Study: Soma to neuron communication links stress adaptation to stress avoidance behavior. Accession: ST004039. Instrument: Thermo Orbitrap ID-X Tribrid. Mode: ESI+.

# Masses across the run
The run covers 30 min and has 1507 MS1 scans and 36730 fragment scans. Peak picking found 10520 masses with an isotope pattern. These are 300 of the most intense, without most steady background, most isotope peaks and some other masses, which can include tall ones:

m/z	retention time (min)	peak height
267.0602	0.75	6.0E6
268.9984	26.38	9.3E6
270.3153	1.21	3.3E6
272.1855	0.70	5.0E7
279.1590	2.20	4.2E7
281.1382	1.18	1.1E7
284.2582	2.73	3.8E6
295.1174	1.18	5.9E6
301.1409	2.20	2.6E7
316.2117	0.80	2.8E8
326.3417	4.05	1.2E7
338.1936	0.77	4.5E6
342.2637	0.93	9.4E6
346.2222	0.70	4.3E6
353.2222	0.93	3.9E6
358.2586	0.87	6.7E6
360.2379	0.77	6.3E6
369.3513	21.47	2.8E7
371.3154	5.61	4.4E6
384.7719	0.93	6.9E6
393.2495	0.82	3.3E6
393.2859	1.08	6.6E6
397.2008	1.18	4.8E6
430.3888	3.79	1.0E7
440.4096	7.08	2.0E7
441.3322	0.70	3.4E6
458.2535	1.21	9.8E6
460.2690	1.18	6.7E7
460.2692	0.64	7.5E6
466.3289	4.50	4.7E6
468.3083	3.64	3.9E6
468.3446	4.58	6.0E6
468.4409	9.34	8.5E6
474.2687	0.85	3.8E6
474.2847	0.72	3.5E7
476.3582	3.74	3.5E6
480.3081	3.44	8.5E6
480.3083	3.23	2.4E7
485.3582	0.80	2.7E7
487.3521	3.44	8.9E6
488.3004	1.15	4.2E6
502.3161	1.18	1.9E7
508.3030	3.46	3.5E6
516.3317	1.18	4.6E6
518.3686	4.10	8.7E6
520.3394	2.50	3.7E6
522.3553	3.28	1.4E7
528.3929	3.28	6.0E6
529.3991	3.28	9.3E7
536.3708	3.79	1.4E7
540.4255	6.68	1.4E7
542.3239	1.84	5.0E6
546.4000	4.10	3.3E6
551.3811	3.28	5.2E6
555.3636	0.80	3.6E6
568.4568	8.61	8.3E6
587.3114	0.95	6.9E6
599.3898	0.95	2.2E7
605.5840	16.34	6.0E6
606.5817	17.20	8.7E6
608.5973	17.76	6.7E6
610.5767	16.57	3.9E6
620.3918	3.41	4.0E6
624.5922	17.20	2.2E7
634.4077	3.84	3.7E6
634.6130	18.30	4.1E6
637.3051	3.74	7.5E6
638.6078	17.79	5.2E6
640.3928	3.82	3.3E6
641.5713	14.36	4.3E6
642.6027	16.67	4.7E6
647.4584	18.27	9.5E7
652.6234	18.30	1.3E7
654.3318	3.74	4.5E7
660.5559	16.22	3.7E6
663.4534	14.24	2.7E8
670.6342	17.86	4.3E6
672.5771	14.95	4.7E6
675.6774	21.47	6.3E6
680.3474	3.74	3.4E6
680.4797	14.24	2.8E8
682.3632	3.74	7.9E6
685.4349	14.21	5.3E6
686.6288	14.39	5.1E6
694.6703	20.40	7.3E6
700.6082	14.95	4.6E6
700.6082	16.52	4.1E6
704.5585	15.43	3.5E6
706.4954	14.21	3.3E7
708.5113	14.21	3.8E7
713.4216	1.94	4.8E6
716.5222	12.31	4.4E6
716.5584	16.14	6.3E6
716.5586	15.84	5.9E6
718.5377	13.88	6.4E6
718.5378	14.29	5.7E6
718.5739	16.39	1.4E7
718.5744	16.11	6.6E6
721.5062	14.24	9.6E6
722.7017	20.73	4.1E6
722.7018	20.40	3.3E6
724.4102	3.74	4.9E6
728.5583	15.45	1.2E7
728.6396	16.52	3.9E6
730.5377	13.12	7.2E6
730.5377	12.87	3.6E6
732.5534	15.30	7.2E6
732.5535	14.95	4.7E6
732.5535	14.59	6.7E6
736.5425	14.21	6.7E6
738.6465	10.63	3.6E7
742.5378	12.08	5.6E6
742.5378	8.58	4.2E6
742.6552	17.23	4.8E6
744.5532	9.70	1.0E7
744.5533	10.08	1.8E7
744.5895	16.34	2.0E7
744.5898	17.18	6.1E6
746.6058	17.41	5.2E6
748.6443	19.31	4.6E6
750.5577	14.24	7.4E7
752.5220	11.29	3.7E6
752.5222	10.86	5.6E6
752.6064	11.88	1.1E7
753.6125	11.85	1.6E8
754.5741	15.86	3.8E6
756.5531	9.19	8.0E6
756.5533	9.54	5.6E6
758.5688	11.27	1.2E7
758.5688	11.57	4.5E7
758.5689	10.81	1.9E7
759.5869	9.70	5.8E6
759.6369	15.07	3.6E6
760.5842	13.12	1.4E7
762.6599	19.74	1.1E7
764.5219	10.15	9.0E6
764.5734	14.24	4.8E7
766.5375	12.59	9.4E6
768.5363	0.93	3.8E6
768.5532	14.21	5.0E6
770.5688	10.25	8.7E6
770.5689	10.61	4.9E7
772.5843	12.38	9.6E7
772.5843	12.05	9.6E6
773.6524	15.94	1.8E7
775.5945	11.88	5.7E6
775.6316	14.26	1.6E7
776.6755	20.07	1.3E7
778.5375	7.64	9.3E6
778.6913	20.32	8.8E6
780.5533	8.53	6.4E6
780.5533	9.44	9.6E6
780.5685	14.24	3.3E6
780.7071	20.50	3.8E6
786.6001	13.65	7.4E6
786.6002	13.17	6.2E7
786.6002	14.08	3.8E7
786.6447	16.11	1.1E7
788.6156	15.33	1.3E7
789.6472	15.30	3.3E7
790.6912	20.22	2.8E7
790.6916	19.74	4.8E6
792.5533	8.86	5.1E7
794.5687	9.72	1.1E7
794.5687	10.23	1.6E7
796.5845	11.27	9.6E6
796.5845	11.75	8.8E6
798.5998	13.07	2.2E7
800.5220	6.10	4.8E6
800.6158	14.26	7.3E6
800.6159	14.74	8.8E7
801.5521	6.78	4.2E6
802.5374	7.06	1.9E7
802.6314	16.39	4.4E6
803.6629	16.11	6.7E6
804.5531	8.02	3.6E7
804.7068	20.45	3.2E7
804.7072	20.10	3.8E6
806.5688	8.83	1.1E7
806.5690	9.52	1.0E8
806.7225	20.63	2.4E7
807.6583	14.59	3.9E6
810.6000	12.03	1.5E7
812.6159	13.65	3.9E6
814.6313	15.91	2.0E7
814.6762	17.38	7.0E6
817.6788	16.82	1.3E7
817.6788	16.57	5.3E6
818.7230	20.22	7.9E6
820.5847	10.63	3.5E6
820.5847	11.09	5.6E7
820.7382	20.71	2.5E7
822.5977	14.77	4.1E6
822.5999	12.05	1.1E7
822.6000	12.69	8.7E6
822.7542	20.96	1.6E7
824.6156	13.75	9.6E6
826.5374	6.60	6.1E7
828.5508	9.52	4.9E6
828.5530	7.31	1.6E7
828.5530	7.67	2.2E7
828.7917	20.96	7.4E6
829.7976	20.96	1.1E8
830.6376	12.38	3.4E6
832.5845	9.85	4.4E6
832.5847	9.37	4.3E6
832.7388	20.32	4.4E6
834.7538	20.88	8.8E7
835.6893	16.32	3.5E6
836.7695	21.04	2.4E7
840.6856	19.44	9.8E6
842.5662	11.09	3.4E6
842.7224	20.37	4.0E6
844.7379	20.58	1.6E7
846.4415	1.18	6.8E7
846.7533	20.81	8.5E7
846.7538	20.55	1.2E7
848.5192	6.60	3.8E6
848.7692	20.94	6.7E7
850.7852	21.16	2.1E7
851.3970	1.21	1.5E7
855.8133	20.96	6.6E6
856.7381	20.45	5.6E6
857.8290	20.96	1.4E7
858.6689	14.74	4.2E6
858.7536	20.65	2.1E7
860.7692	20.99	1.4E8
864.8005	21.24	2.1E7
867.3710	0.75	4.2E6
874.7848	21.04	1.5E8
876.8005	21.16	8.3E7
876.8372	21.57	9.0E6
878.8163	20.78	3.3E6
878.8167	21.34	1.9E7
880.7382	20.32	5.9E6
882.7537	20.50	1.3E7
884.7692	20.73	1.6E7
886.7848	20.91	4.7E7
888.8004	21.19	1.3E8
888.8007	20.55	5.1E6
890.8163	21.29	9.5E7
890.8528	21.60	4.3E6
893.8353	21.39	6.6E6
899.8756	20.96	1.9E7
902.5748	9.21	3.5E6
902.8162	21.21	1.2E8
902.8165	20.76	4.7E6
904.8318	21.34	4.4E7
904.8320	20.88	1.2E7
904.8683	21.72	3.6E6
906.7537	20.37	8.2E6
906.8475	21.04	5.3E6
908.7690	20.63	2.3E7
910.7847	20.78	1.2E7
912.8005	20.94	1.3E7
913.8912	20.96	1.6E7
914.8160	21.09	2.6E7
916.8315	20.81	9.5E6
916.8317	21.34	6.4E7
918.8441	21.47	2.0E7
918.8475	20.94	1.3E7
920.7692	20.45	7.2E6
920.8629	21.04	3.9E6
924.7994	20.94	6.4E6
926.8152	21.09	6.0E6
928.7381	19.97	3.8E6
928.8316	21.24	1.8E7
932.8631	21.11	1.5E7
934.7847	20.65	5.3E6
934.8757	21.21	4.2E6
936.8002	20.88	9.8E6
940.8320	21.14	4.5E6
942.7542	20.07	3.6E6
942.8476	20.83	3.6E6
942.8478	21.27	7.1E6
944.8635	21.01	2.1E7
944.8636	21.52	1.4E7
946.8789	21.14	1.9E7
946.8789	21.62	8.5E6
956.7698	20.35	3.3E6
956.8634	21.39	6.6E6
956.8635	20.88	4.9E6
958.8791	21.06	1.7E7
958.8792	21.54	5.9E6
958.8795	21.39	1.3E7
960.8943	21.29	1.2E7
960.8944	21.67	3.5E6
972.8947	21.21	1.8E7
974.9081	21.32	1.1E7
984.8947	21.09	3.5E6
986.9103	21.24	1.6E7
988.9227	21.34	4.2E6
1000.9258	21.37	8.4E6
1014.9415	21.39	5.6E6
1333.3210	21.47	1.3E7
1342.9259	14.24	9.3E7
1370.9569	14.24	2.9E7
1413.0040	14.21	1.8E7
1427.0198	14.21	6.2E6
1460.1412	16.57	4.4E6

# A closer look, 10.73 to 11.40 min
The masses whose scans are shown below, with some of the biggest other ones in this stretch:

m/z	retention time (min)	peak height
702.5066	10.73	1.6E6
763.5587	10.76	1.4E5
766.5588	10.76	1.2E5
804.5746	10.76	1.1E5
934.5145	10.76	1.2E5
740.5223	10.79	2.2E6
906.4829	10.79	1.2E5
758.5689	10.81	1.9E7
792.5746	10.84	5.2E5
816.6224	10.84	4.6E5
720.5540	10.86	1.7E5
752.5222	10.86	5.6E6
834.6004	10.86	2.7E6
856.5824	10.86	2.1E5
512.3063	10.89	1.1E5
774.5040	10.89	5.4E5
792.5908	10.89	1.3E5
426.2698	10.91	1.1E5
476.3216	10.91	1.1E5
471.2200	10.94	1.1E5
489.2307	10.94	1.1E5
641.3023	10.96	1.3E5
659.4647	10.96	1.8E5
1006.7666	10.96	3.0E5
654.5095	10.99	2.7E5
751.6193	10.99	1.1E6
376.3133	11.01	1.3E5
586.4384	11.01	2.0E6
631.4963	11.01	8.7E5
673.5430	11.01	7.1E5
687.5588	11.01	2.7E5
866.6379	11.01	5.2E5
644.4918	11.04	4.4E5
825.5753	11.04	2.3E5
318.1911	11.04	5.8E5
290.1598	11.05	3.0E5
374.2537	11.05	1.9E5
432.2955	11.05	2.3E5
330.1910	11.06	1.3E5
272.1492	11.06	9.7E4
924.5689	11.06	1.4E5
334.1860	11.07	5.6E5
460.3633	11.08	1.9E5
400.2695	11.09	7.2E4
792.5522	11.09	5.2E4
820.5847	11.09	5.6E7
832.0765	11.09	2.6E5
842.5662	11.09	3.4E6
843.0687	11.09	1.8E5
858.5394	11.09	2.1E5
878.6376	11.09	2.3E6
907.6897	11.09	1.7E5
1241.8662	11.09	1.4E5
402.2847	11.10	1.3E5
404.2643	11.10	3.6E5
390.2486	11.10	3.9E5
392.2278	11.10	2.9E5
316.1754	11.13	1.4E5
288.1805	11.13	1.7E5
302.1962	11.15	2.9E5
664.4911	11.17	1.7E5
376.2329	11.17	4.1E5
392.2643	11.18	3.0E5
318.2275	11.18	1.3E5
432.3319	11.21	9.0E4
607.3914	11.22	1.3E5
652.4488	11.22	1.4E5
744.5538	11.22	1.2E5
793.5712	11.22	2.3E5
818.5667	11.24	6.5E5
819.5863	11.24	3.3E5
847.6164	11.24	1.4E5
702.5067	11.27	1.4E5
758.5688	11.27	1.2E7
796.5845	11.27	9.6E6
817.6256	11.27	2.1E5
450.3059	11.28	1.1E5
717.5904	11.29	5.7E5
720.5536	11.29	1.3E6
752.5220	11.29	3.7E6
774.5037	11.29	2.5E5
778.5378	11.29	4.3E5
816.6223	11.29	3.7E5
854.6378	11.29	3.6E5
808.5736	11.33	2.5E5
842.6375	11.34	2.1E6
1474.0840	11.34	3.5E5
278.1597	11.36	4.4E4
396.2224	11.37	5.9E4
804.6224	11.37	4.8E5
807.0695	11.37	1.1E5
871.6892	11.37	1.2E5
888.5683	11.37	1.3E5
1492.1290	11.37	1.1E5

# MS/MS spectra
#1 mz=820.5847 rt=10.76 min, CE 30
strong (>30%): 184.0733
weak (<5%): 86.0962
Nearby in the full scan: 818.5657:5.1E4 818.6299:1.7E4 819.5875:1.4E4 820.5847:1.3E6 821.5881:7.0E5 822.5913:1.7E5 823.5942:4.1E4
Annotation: Ion C47H83NO8P+, likely [M+H]+ of C47H82NO8P; structure open. Class: Glycerophospholipids.
Assigned peaks:
  184.0733 = C5H15NO4P+

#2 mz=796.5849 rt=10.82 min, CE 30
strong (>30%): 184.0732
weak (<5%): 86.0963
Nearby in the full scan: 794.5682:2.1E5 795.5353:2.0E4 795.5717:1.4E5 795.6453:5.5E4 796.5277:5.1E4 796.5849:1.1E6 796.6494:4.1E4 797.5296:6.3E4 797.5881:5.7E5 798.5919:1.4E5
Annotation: Ion formula C45H83NO8P+; adduct and structure open. Class: Glycerophospholipids.
Assigned peaks:
  86.0963 = C5H12N+
  184.0732 = C5H15NO4P+

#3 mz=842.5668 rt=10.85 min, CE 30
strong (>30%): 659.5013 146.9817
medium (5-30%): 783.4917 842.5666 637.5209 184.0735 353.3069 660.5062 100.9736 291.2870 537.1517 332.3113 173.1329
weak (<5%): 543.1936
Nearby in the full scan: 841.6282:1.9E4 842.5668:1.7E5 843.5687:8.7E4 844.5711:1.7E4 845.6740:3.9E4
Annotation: Elutes with scan 1, and together they fit one molecule, C47H82NO8P, as [M+H]+ there and [M+Na]+ here. So this ion is probably C47H82NNaO8P+.
Assigned peaks:
  146.9817 = C2H5NaO4P+
  173.1329 = C13H17+
  353.3069 = C25H39N+•
  637.5209 = C45H67NO+•
  783.4917 = C44H73NaO8P+ loss of C3H9N
  842.5666 = precursor

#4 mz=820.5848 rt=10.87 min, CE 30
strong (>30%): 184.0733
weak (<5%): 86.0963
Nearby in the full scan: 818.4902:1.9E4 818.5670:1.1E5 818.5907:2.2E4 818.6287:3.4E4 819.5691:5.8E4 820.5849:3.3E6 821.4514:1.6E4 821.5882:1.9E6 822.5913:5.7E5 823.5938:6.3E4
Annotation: Ion C47H83NO8P+, likely [M+H]+ of C47H82NO8P; structure open. Class: Glycerophospholipids.
Assigned peaks:
  184.0733 = C5H15NO4P+

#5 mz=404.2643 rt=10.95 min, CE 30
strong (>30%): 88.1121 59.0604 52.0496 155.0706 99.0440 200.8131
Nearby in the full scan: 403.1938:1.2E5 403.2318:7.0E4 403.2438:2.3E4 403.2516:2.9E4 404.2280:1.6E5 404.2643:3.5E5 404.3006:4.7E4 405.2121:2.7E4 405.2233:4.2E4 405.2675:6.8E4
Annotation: Best ion formula, uncertain: C20H38NO7+. This scan alone may not settle the call.
Assigned peaks:
  88.1121 = C5H14N+
  99.0440 = C5H7O2+
  155.0706 = C8H11O3+

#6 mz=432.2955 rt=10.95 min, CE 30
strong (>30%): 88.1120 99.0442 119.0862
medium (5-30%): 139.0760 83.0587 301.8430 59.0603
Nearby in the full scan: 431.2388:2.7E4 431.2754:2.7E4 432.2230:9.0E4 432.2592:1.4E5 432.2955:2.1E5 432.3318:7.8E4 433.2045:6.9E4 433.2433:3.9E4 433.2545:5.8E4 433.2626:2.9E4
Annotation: Best ion formula, uncertain: C22H42NO7+. This scan alone may not settle the call. The spectrum may be mixed.
Assigned peaks:
  88.1120 = C5H14N+
  99.0442 = C5H7O2+
  119.0862 = C9H11+
  139.0760 = C8H11O2+

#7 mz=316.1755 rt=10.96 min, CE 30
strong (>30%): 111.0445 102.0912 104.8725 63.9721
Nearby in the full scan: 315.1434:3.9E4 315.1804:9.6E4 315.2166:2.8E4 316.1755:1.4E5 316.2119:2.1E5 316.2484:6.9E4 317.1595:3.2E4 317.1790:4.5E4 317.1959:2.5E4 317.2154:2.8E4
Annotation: Best ion formula, uncertain: C15H26NO6+. This scan alone may not settle the call. The spectrum may be mixed.
Assigned peaks:
  102.0912 = C5H12NO+
  111.0445 = C6H7O2+

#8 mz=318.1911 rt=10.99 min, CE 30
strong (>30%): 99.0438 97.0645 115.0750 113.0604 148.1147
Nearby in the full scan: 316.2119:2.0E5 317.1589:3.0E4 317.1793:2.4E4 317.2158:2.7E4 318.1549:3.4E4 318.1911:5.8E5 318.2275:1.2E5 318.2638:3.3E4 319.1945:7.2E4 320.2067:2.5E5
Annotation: Best ion formula, uncertain: C15H28NO6+.
Assigned peaks:
  97.0645 = C6H9O+
  99.0438 = C5H7O2+
  113.0604 = C6H9O2+
  115.0750 = C6H11O2+

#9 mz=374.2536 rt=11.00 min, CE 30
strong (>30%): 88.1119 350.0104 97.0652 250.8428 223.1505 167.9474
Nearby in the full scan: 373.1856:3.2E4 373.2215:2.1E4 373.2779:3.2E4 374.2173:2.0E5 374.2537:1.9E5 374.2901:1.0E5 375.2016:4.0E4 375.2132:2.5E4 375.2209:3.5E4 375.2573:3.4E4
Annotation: Best ion formula, uncertain: C19H36NO6+. This scan alone may not settle the call. Much of the strong signal is not assigned to this ion. The spectrum may be mixed.

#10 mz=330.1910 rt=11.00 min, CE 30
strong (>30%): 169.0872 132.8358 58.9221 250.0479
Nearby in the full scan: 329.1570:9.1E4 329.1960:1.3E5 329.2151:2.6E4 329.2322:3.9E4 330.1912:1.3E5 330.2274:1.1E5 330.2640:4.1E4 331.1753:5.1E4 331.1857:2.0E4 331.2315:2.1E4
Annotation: Best ion formula, uncertain: C16H28NO6+. This scan alone may not settle the call. Much of the strong signal is not assigned to this ion. The spectrum may be mixed.

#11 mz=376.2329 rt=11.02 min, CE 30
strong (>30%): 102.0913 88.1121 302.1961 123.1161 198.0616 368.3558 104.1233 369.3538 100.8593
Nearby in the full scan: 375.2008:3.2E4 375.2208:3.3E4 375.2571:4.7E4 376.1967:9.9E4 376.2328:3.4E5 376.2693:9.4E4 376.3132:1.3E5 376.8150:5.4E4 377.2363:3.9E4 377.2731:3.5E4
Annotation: Best ion formula, uncertain: C18H34NO7+. This scan alone may not settle the call. The spectrum may be mixed.
Assigned peaks:
  88.1121 = C5H14N+
  102.0913 = C5H12NO+
  123.1161 = C9H15+
  302.1961 = C15H28NO5+ loss of C3H6O2

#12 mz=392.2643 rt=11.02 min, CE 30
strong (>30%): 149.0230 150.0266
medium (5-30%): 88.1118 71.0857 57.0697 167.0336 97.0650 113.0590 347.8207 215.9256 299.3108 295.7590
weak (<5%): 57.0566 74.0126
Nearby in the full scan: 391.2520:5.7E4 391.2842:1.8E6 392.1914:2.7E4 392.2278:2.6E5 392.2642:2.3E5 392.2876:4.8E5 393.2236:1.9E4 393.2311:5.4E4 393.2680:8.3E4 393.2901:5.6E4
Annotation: Best ion formula, uncertain: C19H38NO7+. This ion alone may not settle the call. The spectrum may be mixed.
Assigned peaks:
  57.0697 = C4H9+
  71.0857 = C5H11+
  88.1118 = C5H14N+
  97.0650 = C6H9O+
  113.0590 = C6H9O2+
  149.0230 = C8H5O3+
  167.0336 = C8H7O4+

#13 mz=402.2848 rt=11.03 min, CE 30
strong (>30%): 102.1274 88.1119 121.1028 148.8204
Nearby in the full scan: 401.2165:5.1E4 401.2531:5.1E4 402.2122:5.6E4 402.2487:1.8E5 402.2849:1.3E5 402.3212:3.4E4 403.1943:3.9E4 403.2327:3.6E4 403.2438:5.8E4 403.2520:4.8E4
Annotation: Best ion formula, uncertain: C21H40NO6+. This scan alone may not settle the call. The spectrum may be mixed.
Assigned peaks:
  88.1119 = C5H14N+
  102.1274 = C6H16N+

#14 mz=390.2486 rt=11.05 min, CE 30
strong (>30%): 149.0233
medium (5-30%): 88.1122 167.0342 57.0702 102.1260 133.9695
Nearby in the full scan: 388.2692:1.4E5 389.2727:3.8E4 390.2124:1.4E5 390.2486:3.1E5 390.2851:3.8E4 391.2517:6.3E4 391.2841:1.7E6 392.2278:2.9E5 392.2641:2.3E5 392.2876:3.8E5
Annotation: Small ions: 88.1122 C5H14N+, 57.0702 C4H9+.

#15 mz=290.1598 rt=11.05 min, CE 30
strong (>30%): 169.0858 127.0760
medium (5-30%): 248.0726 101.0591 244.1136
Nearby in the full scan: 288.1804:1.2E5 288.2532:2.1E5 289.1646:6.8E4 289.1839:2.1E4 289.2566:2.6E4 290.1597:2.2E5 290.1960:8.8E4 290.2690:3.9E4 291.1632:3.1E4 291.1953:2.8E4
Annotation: Best ion formula, uncertain: C13H24NO6+.
Assigned peaks:
  101.0591 = C5H9O2+
  127.0760 = C7H11O2+
  169.0858 = C9H13O3+

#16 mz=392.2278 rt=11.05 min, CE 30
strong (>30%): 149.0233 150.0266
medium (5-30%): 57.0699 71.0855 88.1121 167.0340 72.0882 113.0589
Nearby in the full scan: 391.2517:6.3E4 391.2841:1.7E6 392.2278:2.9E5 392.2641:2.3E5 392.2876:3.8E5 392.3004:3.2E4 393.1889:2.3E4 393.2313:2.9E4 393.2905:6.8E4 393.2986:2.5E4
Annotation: Best ion formula, uncertain: C18H34NO8+. This spectrum alone may not be enough to confirm it. The spectrum may be mixed.
Assigned peaks:
  57.0699 = C4H9+
  71.0855 = C5H11+
  113.0589 = C6H9O2+
  149.0233 = C8H5O3+
  167.0340 = C8H7O4+

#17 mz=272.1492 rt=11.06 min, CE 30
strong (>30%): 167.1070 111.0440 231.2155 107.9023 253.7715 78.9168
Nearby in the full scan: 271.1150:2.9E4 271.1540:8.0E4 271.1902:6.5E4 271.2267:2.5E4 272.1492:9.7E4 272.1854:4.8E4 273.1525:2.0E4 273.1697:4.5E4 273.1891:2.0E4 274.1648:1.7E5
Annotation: Ion formula C13H22NO5+; adduct and structure open. This scan alone may not settle the call. Much of the strong signal is not assigned to this ion.

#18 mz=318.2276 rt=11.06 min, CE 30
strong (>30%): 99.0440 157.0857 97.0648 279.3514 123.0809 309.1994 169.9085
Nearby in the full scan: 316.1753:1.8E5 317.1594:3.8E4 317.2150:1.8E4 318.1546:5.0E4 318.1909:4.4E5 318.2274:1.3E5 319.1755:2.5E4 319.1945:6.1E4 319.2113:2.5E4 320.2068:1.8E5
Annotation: Best ion formula, uncertain: C16H32NO5+. This scan alone may not settle the call. The spectrum may be mixed.
Assigned peaks:
  97.0648 = C6H9O+
  99.0440 = C5H7O2+
  123.0809 = C8H11O+
  157.0857 = C8H13O3+

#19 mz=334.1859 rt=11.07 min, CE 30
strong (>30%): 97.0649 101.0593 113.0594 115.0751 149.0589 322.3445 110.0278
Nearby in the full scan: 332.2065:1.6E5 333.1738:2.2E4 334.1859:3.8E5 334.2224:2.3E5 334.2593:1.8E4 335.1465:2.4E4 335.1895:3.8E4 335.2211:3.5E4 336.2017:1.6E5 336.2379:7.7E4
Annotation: Best ion formula, uncertain: C15H28NO7+.
Assigned peaks:
  97.0649 = C6H9O+
  101.0593 = C5H9O2+
  113.0594 = C6H9O2+
  115.0751 = C6H11O2+
  149.0589 = C9H9O2+

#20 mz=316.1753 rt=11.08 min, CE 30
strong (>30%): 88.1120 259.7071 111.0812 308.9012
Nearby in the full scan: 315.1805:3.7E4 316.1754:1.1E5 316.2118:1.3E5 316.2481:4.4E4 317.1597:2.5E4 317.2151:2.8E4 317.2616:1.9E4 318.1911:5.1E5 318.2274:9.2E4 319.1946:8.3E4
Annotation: Best ion formula, uncertain: C15H26NO6+. This scan alone may not settle the call. The spectrum may be mixed.
Assigned peaks:
  88.1120 = C5H14N+
  111.0812 = C7H11O+

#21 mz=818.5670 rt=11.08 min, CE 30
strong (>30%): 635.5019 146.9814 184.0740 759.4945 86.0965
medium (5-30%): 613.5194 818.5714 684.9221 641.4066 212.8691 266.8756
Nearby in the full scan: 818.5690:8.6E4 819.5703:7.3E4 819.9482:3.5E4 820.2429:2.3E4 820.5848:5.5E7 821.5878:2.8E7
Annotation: Best ion formula, uncertain: C45H82NNaO8P+. Class: Glycerophospholipids.
Assigned peaks:
  86.0965 = C5H12N+
  146.9814 = C2H5NaO4P+
  613.5194 = C40H69O4+
  635.5019 = C42H67O4+
  818.5714 = precursor

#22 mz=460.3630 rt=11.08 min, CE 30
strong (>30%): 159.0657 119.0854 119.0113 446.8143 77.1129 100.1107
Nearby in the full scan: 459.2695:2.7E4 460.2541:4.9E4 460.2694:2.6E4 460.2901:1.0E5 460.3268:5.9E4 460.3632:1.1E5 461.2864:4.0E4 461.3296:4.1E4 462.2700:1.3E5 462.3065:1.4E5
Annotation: Ion formula C25H50NO6+; adduct and structure open. This scan alone may not settle the call. The spectrum may be mixed.

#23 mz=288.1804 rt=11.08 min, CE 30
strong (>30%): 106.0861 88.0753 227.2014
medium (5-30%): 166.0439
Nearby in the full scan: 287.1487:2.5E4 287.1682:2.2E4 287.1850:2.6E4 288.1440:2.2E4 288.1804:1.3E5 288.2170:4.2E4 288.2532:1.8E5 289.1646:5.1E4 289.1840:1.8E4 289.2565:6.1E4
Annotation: Ion formula C14H26NO5+; adduct and structure open. This scan alone may not settle the call. The spectrum may be mixed.
Assigned peaks:
  88.0753 = C4H10NO+
  106.0861 = C4H12NO2+

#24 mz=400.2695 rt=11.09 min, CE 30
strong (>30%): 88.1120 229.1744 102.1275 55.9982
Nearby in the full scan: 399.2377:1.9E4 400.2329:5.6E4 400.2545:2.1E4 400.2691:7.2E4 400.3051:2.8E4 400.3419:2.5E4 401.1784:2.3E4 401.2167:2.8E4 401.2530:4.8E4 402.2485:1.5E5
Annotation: Best ion formula, uncertain: C21H38NO6+. This scan alone may not settle the call. The spectrum may be mixed.
Assigned peaks:
  88.1120 = C5H14N+
  102.1275 = C6H16N+

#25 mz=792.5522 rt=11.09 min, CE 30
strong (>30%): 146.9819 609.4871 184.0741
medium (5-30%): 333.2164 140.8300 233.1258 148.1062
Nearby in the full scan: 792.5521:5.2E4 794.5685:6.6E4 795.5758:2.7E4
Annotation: Best ion formula, uncertain: C45H79NO8P+. This scan alone may not settle the call.

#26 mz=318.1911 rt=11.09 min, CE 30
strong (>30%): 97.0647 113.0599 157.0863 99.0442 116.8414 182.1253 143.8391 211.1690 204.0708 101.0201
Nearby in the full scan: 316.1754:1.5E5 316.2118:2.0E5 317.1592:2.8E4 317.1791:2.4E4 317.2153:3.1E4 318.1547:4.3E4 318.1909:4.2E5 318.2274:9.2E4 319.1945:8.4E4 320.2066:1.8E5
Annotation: Ion C15H28NO6+, likely [M+NH4]+ of C15H24O6; structure open. This scan alone may not settle the call.
Assigned peaks:
  97.0647 = C6H9O+
  99.0442 = C5H7O2+
  113.0599 = C6H9O2+
  157.0863 = C8H13O3+
  211.1690 = C13H23O2+

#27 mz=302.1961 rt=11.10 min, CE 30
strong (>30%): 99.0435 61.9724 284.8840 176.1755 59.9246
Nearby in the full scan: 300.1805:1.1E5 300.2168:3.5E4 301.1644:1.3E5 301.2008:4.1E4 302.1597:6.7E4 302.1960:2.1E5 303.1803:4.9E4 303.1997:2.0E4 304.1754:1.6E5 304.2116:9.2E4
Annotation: Best ion formula, uncertain: C15H28NO5+. Much of the strong signal is not assigned to this ion.

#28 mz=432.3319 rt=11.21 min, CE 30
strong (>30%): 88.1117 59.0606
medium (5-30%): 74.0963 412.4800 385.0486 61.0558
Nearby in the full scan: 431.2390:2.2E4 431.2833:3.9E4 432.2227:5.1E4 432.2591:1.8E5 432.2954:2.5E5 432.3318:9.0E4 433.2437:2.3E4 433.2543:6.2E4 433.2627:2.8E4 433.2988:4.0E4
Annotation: Small ions: 88.1117 C5H14N+, 74.0963 C4H12N+, 59.0606 C2H7N2+. The spectrum may be mixed.

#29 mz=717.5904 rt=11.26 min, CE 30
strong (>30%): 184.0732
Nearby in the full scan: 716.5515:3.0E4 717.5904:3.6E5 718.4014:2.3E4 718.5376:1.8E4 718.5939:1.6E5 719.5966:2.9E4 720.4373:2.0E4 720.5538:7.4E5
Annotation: Level 3: SM 35:1;O2 | C40H81N2O6P | [M+H]+.
Assigned peaks:
  184.0732 = C5H15NO4P+

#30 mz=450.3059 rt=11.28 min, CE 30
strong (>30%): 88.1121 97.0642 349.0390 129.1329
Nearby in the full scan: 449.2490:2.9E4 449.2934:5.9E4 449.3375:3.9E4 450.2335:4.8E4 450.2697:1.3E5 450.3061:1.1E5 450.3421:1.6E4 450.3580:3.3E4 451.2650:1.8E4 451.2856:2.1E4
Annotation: Best ion formula, uncertain: C22H44NO8+. May be an in-source fragment. The spectrum may be mixed.
Assigned peaks:
  88.1121 = C5H14N+
  97.0642 = C6H9O+

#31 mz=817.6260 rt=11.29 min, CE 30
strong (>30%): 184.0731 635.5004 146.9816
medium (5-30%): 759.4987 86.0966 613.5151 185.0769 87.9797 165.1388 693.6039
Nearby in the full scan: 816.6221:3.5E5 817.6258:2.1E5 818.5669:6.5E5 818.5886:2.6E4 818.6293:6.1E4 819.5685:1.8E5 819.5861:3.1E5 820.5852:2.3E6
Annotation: Small ions: 165.1388 C10H17N2+, 86.0966 C5H12N+.

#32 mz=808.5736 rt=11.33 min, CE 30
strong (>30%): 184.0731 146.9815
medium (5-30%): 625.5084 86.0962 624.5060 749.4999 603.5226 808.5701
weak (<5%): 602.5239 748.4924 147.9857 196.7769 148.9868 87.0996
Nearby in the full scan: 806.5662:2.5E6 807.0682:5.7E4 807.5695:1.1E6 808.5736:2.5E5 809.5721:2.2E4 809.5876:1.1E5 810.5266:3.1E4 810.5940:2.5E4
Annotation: Mass differences fit C3H9N to 749.4999. Small ions: 86.0962 C5H12N+.

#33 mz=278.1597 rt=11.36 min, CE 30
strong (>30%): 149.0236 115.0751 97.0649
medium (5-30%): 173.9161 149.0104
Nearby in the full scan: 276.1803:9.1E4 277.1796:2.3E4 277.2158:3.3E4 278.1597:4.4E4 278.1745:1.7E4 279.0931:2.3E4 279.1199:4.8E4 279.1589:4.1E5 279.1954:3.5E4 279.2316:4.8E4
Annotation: Best ion formula, uncertain: C12H24NO6+. This spectrum alone may not be enough to confirm it.
Assigned peaks:
  97.0649 = C6H9O+
  115.0751 = C6H11O2+
  149.0236 = C8H5O3+

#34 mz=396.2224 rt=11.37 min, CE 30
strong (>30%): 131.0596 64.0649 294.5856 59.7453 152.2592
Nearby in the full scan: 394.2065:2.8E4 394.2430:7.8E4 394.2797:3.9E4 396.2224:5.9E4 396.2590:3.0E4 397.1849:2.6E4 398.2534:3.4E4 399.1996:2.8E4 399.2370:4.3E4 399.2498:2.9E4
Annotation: Best ion formula, uncertain: C17H34NO9+. This ion alone may not settle the call. Much of the strong signal is not assigned to this ion.

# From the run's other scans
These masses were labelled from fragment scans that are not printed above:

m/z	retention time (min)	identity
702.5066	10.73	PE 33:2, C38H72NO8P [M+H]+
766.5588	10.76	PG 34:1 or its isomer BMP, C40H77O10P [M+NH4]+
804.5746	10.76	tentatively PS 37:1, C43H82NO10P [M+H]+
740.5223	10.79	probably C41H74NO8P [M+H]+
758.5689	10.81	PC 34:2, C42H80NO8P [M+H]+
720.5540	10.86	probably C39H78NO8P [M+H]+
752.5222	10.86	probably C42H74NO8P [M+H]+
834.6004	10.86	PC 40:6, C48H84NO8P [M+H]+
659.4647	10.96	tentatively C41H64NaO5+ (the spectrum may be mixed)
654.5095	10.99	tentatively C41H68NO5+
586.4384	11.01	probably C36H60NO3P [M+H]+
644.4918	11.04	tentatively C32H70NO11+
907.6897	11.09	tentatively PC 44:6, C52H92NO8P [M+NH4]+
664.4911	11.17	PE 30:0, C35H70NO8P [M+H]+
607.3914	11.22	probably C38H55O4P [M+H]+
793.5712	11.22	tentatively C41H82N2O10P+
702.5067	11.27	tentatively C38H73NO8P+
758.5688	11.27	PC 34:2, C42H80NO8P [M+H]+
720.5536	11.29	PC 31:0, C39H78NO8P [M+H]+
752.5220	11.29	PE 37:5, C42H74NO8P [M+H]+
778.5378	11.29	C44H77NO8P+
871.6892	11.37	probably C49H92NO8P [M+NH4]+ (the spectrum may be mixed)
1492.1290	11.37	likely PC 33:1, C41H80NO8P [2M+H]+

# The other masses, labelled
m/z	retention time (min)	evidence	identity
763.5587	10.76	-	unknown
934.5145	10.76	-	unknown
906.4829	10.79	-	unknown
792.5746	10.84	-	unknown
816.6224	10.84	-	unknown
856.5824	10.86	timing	probably [M+Na]+ of the molecule that gives 834.6004 (PC 40:6)
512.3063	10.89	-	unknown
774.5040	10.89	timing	probably [M+Na]+ of the molecule that gives 752.5222 (C42H74NO8P)
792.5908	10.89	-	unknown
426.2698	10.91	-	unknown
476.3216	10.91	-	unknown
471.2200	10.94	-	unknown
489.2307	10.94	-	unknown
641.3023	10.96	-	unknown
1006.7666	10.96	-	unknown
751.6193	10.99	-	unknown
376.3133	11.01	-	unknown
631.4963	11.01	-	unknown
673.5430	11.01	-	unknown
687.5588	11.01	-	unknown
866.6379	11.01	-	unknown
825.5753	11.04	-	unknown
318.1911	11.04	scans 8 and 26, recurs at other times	probably C15H24O6 [M+NH4]+ (perhaps background, or a peak's tail)
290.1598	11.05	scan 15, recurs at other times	tentatively C13H24NO6+ (perhaps background, or a peak's tail)
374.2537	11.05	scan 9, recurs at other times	tentatively C19H36NO6+ (the spectrum may be mixed) (perhaps background, or a peak's tail)
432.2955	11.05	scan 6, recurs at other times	tentatively C22H42NO7+ (the spectrum may be mixed) (perhaps background, or a peak's tail)
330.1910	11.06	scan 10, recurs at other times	tentatively C16H28NO6+ (the spectrum may be mixed) (perhaps background, or a peak's tail)
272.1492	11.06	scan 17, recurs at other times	probably C13H22NO5+ (the spectrum may be mixed) (perhaps background, or a peak's tail)
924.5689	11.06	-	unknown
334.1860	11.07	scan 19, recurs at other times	tentatively C15H28NO7+ (perhaps background, or a peak's tail)
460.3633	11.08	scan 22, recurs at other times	probably C25H50NO6+ (the spectrum may be mixed) (perhaps background, or a peak's tail)
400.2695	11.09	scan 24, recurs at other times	tentatively C21H38NO6+ (the spectrum may be mixed) (perhaps background, or a peak's tail)
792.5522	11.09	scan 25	tentatively C45H79NO8P+
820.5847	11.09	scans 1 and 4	probably C47H82NO8P [M+H]+
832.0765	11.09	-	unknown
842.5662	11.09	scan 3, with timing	probably [M+Na]+ of the molecule that gives 820.5847 (C47H82NO8P)
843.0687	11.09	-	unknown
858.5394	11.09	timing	probably [M+K]+ of the molecule that gives 820.5847 (C47H82NO8P)
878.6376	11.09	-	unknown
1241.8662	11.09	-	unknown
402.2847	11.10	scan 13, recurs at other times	tentatively C21H40NO6+ (the spectrum may be mixed) (perhaps background, or a peak's tail)
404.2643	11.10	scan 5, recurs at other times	tentatively C20H38NO7+ (perhaps background, or a peak's tail)
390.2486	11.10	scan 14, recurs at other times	unknown (perhaps background, or a peak's tail)
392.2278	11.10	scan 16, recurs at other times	tentatively C18H34NO8+ (the spectrum may be mixed) (perhaps background, or a peak's tail)
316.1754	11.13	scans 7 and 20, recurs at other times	tentatively C15H26NO6+ (the spectrum may be mixed) (perhaps background, or a peak's tail)
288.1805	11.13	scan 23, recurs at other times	probably C14H26NO5+ (the spectrum may be mixed) (perhaps background, or a peak's tail)
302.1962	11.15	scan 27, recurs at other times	tentatively C15H28NO5+ (the spectrum may be mixed) (perhaps background, or a peak's tail)
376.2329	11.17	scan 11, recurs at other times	tentatively C18H34NO7+ (the spectrum may be mixed) (perhaps background, or a peak's tail)
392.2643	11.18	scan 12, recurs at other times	tentatively C19H38NO7+ (the spectrum may be mixed) (perhaps background, or a peak's tail)
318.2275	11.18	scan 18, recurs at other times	tentatively C16H32NO5+ (the spectrum may be mixed) (perhaps background, or a peak's tail)
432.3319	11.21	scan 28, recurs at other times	unknown (perhaps background, or a peak's tail)
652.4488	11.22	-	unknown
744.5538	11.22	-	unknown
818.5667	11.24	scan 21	tentatively C45H82NNaO8P+
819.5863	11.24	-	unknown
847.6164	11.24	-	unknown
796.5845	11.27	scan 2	C45H83NO8P+
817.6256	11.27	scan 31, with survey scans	probably an isotope peak of 816.6223
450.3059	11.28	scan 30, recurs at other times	tentatively C22H44NO8+ (the spectrum may be mixed) (perhaps background, or a peak's tail)
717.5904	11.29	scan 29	SM 35:1;O2, C40H81N2O6P [M+H]+
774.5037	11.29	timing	probably [M+Na]+ of the molecule that gives 752.5220 (PE 37:5)
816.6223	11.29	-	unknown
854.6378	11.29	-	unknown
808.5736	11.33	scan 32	unknown
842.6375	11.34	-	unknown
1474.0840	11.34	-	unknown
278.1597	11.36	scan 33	tentatively C12H24NO6+
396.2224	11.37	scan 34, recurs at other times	tentatively C17H34NO9+ (the spectrum may be mixed) (perhaps background, or a peak's tail)
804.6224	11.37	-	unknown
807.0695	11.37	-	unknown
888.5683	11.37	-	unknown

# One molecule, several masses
- At 10.86 min, 2 masses probably come from one molecule, PC 40:6 (C48H84NO8P): 834.6004 [M+H]+ and 856.5824 [M+Na]+.
- At 10.86 min, 2 masses probably come from one molecule, C42H74NO8P: 752.5222 [M+H]+ and 774.5040 [M+Na]+.
- At 11.09 min, 3 masses probably come from one molecule, C47H82NO8P: 820.5847 [M+H]+, 842.5662 [M+Na]+ and 858.5394 [M+K]+.
- At 11.29 min, 2 masses probably come from one molecule, PE 37:5 (C42H74NO8P): 752.5220 [M+H]+ and 774.5037 [M+Na]+.